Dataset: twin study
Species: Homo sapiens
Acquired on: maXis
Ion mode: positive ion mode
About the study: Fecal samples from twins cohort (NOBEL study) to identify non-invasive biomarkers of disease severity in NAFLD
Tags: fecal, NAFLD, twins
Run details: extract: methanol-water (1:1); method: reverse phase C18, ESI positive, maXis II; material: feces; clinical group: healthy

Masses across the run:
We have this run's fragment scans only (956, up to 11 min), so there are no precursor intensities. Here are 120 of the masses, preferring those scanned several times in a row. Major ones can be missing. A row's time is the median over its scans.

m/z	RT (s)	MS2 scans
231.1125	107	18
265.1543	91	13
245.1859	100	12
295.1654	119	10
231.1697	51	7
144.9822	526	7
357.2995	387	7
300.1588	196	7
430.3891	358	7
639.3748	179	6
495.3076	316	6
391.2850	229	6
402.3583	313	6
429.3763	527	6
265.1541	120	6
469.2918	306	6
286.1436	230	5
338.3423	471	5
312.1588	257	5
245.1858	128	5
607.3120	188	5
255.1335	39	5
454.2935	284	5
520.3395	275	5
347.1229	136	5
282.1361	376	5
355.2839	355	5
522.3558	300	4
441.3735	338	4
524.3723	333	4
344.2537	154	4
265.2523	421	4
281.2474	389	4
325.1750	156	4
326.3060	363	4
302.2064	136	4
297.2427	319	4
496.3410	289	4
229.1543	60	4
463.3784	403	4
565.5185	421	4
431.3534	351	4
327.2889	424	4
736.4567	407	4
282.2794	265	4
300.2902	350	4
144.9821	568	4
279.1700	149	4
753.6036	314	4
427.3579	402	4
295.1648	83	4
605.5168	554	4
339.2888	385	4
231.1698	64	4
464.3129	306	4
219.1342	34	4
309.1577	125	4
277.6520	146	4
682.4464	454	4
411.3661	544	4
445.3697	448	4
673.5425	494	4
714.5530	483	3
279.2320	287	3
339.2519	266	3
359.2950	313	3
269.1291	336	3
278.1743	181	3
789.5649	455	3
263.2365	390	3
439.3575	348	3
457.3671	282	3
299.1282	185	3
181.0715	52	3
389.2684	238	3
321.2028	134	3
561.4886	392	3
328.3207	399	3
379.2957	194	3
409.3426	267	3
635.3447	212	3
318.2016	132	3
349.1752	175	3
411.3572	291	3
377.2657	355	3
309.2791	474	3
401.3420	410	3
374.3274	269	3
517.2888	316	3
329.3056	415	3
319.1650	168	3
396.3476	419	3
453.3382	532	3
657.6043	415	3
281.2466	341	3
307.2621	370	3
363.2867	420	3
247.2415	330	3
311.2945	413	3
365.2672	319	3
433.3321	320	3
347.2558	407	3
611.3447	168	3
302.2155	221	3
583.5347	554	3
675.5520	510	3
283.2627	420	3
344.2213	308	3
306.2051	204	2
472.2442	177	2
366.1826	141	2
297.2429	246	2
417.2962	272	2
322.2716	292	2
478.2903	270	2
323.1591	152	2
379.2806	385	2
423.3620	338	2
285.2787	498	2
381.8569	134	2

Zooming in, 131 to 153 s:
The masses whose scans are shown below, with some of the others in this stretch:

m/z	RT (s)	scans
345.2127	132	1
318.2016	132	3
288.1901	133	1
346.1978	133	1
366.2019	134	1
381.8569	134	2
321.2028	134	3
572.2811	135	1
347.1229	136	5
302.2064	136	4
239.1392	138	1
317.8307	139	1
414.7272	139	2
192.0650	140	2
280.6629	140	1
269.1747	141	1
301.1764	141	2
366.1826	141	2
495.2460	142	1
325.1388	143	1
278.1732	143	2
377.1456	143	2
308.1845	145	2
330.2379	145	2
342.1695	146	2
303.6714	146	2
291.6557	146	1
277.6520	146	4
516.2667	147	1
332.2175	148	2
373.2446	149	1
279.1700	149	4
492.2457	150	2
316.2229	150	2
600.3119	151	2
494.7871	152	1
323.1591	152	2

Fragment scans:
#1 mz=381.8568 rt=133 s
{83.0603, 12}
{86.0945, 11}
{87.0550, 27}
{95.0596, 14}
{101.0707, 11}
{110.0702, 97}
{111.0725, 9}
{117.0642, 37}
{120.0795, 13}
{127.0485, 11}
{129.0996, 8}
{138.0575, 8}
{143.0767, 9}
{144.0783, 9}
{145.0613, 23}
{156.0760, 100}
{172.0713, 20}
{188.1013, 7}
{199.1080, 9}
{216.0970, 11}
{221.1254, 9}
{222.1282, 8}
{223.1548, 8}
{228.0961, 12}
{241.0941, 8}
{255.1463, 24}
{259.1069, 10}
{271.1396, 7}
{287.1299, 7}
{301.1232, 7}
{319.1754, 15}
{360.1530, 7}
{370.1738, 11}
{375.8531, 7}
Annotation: Fragments with one fitting formula: 120.0795 C8H10N+, 110.0702 C5H8N3+, 101.0707 C4H9N2O+, 95.0596 C5H7N2+, 87.0550 C3H7N2O+, 83.0603 C4H7N2+. Possible markers: 110.0702 (histidine immonium). No formula scored well. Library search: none.

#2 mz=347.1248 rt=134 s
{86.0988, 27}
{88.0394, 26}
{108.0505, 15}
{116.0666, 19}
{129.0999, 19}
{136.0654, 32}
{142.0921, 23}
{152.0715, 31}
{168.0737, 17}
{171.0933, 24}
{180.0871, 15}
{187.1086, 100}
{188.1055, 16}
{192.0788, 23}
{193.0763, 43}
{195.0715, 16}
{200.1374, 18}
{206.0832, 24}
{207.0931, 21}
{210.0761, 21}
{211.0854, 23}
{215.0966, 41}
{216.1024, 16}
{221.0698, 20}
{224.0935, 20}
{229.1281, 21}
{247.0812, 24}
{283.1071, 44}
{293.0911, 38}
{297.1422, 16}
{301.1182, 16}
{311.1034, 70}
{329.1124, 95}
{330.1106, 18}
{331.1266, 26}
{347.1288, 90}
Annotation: Precursor loses H2O to 329.1124, 2 H2O to 311.1034, 3 H2O to 293.0911, CH2O2 + H2O to 283.1071. Fragments with one fitting formula: 88.0394 C3H6NO2+. No formula scored well. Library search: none.

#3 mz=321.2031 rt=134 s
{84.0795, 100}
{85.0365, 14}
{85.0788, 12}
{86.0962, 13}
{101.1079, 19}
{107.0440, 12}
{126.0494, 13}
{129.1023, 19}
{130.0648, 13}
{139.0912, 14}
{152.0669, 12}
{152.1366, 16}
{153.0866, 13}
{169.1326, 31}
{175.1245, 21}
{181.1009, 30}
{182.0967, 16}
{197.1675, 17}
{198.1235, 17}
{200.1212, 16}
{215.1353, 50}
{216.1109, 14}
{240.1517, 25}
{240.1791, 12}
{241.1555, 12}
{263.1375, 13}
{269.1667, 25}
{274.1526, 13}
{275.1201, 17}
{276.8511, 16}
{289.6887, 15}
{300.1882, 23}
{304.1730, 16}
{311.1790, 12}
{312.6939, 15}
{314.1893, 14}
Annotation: Fragments with one fitting formula: 130.0648 C9H8N+, 129.1023 C6H13N2O+, 101.1079 C5H13N2+, 86.0962 C5H12N+, 84.0795 C5H10N+. Possible markers: 84.0795 (lysine or pipecolate immonium). No formula scored well. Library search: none.

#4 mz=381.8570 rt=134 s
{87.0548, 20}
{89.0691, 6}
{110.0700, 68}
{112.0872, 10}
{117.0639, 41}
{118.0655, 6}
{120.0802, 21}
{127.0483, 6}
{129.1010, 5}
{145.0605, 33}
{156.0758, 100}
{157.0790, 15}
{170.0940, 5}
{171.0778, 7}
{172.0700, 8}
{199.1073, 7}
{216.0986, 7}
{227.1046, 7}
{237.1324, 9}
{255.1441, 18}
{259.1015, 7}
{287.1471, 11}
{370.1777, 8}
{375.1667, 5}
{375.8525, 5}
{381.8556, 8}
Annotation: Fragments with one fitting formula: 172.0700 C6H10N3O3+, 156.0758 C6H10N3O2+, 120.0802 C8H10N+, 110.0700 C5H8N3+, 87.0548 C3H7N2O+. Possible markers: 120.0802 (phenylalanine immonium), 110.0700 (histidine immonium). No formula scored well. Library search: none.

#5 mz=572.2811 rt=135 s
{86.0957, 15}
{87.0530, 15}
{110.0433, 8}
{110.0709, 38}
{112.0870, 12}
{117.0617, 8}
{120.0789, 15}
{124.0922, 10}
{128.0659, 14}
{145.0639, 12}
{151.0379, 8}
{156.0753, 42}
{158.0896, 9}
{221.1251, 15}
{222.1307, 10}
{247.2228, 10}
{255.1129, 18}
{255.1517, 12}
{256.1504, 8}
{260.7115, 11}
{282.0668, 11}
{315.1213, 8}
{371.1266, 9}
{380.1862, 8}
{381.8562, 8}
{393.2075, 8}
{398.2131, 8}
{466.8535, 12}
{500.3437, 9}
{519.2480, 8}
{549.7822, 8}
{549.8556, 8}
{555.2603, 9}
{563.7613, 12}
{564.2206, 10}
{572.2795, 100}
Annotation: Fragments with one fitting formula: 156.0753 C6H10N3O2+, 86.0957 C5H12N+. Possible markers: 86.0957 (leucine or isoleucine immonium). No formula scored well. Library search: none.

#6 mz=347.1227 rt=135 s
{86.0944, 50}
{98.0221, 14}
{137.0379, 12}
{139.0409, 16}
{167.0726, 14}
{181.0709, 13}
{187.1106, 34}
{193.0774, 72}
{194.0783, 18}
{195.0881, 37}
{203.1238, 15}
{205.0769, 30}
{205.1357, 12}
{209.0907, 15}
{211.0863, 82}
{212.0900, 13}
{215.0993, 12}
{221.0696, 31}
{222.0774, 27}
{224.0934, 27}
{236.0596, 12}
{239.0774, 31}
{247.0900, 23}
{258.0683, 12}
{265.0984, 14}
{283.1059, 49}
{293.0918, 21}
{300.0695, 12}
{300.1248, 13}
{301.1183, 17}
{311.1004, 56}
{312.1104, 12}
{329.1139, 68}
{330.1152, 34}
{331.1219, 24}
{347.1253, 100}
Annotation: Precursor loses 2 H2O to 311.1004, CH2O2 + H2O to 283.1059. No formula scored well. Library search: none.

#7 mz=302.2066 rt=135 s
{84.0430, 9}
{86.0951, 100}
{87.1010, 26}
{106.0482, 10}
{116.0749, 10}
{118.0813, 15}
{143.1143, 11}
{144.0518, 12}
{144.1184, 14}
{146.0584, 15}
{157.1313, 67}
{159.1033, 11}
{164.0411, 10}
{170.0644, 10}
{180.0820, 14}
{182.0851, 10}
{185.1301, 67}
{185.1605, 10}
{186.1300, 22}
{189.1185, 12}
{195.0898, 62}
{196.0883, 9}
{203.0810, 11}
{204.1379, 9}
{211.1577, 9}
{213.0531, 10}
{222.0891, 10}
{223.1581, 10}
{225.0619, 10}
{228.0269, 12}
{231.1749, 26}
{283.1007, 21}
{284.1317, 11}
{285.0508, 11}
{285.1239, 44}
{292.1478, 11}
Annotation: Composition C14H28N3O4+; not identified further. A better scan would help confirm this. Some main peaks are unassigned, so the spectrum may be mixed.

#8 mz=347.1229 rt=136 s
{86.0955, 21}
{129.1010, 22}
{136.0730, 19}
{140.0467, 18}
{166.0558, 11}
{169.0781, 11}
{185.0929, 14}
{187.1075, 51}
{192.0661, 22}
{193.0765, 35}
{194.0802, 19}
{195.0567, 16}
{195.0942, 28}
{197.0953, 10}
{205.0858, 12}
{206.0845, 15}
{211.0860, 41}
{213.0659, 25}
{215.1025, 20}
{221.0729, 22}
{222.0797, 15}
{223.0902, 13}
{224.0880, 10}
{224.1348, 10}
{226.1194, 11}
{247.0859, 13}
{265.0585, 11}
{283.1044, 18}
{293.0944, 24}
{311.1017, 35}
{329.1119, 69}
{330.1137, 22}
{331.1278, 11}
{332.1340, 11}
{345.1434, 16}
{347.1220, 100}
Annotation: Tentatively Nifedipine, COC(=O)C1=C(C)NC(C)=C(C(=O)OC)C1c1ccccc1[N+](=O)[O-] (C17H18N2O6, [M+H]+).

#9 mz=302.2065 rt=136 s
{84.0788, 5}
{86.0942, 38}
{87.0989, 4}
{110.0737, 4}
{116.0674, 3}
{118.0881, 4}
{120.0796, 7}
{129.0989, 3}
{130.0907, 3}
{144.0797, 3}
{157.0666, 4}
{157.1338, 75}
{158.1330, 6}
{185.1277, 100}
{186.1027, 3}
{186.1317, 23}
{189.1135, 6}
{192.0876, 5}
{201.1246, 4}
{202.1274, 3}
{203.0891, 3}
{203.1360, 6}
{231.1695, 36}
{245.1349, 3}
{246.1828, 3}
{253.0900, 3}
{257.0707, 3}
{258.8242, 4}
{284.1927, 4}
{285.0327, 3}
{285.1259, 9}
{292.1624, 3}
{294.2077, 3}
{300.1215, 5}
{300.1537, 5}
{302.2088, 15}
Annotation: Ion C14H28N3O4+, likely [M+H]+ of C14H27N3O4; structure open. A better scan would help confirm this.
Fragment ions:
302.2088: C14H28N3O4+ (precursor)
231.1695: C11H23N2O3+ (C3H5NO lost)
185.1277: C9H17N2O2+
157.1338: C8H17N2O+
120.0796: C8H10N+
Candidates for C14H27N3O4 [M+H]+, with the chance of each:
Ala-Ile-Val, CCC(C)C(NC(=O)C(C)N)C(=O)NC(C(=O)O)C(C)C (0.28)
Ile-Ala-Val, CCC(C)C(N)C(=O)NC(C)C(=O)NC(C(=O)O)C(C)C (0.14)
Leu-Ala-Val, CC(C)CC(N)C(=O)NC(C)C(=O)NC(C(=O)O)C(C)C (0.09)
Ala-Leu-Val, CC(C)CC(NC(=O)C(C)N)C(=O)NC(C(=O)O)C(C)C (0.07)
not listed (0.42)

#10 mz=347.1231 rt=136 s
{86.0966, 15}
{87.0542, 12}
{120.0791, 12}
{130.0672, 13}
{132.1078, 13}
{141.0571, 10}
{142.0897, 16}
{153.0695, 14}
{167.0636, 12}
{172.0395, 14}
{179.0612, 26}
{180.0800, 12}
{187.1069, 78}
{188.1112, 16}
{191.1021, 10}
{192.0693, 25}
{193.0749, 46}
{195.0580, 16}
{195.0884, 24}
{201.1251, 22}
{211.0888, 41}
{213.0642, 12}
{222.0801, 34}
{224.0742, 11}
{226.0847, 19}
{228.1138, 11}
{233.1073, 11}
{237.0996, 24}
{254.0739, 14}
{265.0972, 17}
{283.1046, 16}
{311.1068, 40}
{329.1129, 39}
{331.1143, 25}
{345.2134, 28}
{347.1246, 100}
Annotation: Ion C17H19N2O6+, likely [M+H]+ of C17H18N2O6; structure open.

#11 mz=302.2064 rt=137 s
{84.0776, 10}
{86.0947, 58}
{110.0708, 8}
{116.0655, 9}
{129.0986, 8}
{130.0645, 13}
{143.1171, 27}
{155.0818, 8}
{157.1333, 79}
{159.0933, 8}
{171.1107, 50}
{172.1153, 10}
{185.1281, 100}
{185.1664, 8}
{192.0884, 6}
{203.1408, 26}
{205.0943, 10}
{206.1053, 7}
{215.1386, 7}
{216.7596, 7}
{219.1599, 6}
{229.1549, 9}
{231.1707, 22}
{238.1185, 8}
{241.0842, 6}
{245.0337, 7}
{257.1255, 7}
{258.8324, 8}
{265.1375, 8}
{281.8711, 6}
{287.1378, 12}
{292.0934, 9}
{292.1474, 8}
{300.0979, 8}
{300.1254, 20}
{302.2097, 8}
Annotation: Ion C14H28N3O4+, likely [M+H]+ of C14H27N3O4; structure open. A better scan would help confirm this.
Fragment ions:
302.2097: C14H28N3O4+ (precursor)
231.1707: C11H23N2O3+ (C3H5NO lost)
229.1549: C11H21N2O3+ (C3H7NO lost)
215.1386: C10H19N2O3+ (C4H9NO lost)
203.1408: C12H17N3+•
185.1281: C9H17N2O2+
157.1333: C8H17N2O+
155.0818: C7H11N2O2+
143.1171: C7H15N2O+
130.0645: C9H8N+
110.0708: C5H8N3+
Candidates for C14H27N3O4 [M+H]+, with the chance of each:
Ala-Ile-Val, CCC(C)C(NC(=O)C(C)N)C(=O)NC(C(=O)O)C(C)C (0.28)
Ile-Ala-Val, CCC(C)C(N)C(=O)NC(C)C(=O)NC(C(=O)O)C(C)C (0.14)
Leu-Ala-Val, CC(C)CC(N)C(=O)NC(C)C(=O)NC(C(=O)O)C(C)C (0.09)
Ala-Leu-Val, CC(C)CC(NC(=O)C(C)N)C(=O)NC(C(=O)O)C(C)C (0.07)
not listed (0.42)

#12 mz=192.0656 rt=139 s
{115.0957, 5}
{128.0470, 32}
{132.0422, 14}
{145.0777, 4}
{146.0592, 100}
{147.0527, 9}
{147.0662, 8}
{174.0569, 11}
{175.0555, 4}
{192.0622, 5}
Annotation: Likely (2-oxo-2,3-dihydro-1H-indol-3-yl)acetic acid, O=C(O)CC1C(O)=Nc2ccccc21 (C10H9NO3, [M+H]+). Class: Indoles and derivatives. A better scan would help confirm this.
Fragment ions:
146.0592: C9H8NO+ (CH2O2 lost)
Candidates for C10H9NO3 [M+H]+, with the chance of each:
(2-oxo-2,3-dihydro-1H-indol-3-yl)acetic acid, O=C(O)CC1C(O)=Nc2ccccc21 (0.71)
4-hydroxy-1,2-dihydroquinoline-2-carboxylic acid, O=C(O)C1C=C(O)c2ccccc2N1 (0.03)
not listed (0.26)

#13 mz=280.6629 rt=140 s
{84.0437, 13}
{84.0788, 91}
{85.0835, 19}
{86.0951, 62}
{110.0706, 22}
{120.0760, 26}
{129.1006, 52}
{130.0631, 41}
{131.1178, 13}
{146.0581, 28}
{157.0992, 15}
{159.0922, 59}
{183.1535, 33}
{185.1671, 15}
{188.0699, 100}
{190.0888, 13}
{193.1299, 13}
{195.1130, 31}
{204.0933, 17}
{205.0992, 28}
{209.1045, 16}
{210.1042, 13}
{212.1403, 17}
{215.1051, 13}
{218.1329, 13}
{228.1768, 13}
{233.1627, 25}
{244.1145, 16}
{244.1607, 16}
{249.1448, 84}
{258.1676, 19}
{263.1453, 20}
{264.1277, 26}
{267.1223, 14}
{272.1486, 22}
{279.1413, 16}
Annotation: No formula scored well. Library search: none.

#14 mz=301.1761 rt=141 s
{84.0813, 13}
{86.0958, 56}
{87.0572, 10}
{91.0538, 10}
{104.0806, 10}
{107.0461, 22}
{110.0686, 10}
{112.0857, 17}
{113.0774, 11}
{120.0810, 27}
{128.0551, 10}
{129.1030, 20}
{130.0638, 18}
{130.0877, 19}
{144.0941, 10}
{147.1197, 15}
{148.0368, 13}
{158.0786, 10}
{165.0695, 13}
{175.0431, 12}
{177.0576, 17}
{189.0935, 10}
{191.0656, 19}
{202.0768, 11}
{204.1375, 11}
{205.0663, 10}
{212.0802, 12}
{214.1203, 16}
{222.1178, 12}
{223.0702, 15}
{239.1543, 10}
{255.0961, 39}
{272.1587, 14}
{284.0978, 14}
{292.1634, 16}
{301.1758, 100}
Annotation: Tentative composition C14H25N2O5+. A better scan would help confirm this.

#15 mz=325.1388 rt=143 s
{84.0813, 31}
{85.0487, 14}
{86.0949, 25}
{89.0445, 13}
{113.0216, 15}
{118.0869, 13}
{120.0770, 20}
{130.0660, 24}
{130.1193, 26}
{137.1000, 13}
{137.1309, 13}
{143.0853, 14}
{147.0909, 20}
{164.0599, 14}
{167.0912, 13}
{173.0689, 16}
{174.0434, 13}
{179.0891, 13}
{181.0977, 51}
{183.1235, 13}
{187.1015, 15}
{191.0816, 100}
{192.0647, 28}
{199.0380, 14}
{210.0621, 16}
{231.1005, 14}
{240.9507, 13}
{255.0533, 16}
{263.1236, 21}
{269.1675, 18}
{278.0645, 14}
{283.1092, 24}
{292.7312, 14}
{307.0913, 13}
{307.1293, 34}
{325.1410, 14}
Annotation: Fragments with one fitting formula: 147.0909 C9H11N2+, 84.0813 C5H10N+. Possible markers: 84.0813 (lysine or pipecolate immonium). No formula scored well. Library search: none.

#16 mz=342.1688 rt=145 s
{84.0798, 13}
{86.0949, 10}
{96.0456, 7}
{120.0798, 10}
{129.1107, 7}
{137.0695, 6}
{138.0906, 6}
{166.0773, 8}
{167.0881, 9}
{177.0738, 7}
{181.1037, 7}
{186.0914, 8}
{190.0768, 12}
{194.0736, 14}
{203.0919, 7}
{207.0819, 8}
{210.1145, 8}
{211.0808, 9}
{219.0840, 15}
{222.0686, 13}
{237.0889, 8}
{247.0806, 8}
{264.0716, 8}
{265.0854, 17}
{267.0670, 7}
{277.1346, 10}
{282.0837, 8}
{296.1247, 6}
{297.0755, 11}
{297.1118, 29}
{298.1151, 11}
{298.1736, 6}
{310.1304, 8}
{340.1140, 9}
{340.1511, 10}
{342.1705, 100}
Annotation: Composition C20H24NO4+; not identified further.

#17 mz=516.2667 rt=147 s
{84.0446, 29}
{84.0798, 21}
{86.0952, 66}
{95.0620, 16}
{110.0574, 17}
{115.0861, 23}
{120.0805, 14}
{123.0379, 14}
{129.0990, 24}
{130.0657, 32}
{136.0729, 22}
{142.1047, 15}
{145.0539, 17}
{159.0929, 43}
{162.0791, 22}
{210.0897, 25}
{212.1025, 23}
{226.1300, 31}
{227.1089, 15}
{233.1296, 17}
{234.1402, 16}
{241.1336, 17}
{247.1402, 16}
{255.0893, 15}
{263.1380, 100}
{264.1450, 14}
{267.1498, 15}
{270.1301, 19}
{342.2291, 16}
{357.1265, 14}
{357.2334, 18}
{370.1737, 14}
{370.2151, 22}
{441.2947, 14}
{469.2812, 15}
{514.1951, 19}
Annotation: Fragments with one fitting formula: 120.0805 C8H10N+, 115.0861 C5H11N2O+, 86.0952 C5H12N+, 84.0798 C5H10N+, 84.0446 C4H6NO+. Possible markers: 86.0952 (leucine or isoleucine immonium), 84.0798 (lysine or pipecolate immonium), 84.0446 (glutamate or glutamine fragment). No formula scored well. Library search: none.

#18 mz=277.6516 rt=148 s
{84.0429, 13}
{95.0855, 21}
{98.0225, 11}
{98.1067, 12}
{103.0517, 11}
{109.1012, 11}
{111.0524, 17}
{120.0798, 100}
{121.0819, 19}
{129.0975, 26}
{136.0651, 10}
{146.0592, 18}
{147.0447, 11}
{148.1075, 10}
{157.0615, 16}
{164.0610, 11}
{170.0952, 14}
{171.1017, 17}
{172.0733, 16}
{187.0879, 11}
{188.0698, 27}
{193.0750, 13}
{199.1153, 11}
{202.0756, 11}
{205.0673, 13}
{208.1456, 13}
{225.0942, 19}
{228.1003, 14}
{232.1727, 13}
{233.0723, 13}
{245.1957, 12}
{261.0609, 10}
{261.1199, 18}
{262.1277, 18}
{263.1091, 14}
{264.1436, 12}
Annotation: No formula scored well. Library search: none.

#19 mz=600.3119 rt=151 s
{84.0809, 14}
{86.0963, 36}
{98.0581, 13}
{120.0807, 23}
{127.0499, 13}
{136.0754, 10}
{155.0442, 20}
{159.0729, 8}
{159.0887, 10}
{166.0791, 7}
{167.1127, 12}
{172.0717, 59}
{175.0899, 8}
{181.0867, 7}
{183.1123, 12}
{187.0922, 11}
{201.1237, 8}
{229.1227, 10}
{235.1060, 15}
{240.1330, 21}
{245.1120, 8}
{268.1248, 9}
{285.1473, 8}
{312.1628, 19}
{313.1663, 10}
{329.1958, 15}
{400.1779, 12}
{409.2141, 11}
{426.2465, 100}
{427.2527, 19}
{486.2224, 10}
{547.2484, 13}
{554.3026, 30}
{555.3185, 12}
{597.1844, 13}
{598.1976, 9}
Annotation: Precursor loses CH2O2 to 554.3026. Fragments with one fitting formula: 155.0442 C6H7N2O3+, 136.0754 C8H10NO+, 120.0807 C8H10N+, 86.0963 C5H12N+, 84.0809 C5H10N+. Possible markers: 120.0807 (phenylalanine immonium), 86.0963 (leucine or isoleucine immonium). Candidate ion formulas, none certain: C28H46N3O11+, score 0.45. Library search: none.

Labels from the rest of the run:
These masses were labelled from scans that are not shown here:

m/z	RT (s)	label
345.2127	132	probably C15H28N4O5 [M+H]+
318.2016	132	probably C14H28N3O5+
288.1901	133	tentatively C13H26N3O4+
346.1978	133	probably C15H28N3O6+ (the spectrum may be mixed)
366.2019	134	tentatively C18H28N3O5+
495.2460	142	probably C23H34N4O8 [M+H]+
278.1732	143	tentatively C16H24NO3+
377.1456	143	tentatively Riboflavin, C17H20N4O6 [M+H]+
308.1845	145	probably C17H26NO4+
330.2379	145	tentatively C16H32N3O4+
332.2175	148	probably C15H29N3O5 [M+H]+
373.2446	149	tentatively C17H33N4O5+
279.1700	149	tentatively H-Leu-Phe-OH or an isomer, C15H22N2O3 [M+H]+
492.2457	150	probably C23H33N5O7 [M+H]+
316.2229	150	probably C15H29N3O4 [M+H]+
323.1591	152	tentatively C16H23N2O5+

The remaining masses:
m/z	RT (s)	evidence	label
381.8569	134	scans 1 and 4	unknown
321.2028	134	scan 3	unknown
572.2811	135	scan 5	unknown
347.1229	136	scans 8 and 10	tentatively Nifedipine, C17H18N2O6 [M+H]+
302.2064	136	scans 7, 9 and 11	probably C14H27N3O4 [M+H]+
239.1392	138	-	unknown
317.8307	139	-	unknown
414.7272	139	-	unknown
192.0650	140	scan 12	likely (2-oxo-2,3-dihydro-1H-indol-3-yl)acetic acid, C10H9NO3 [M+H]+
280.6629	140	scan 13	unknown
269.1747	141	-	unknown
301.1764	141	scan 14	tentatively C14H25N2O5+
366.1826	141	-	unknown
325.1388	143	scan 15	unknown
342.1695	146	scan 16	probably C20H24NO4+
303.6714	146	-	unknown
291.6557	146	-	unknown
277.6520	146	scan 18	unknown
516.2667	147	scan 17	unknown
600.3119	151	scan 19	unknown
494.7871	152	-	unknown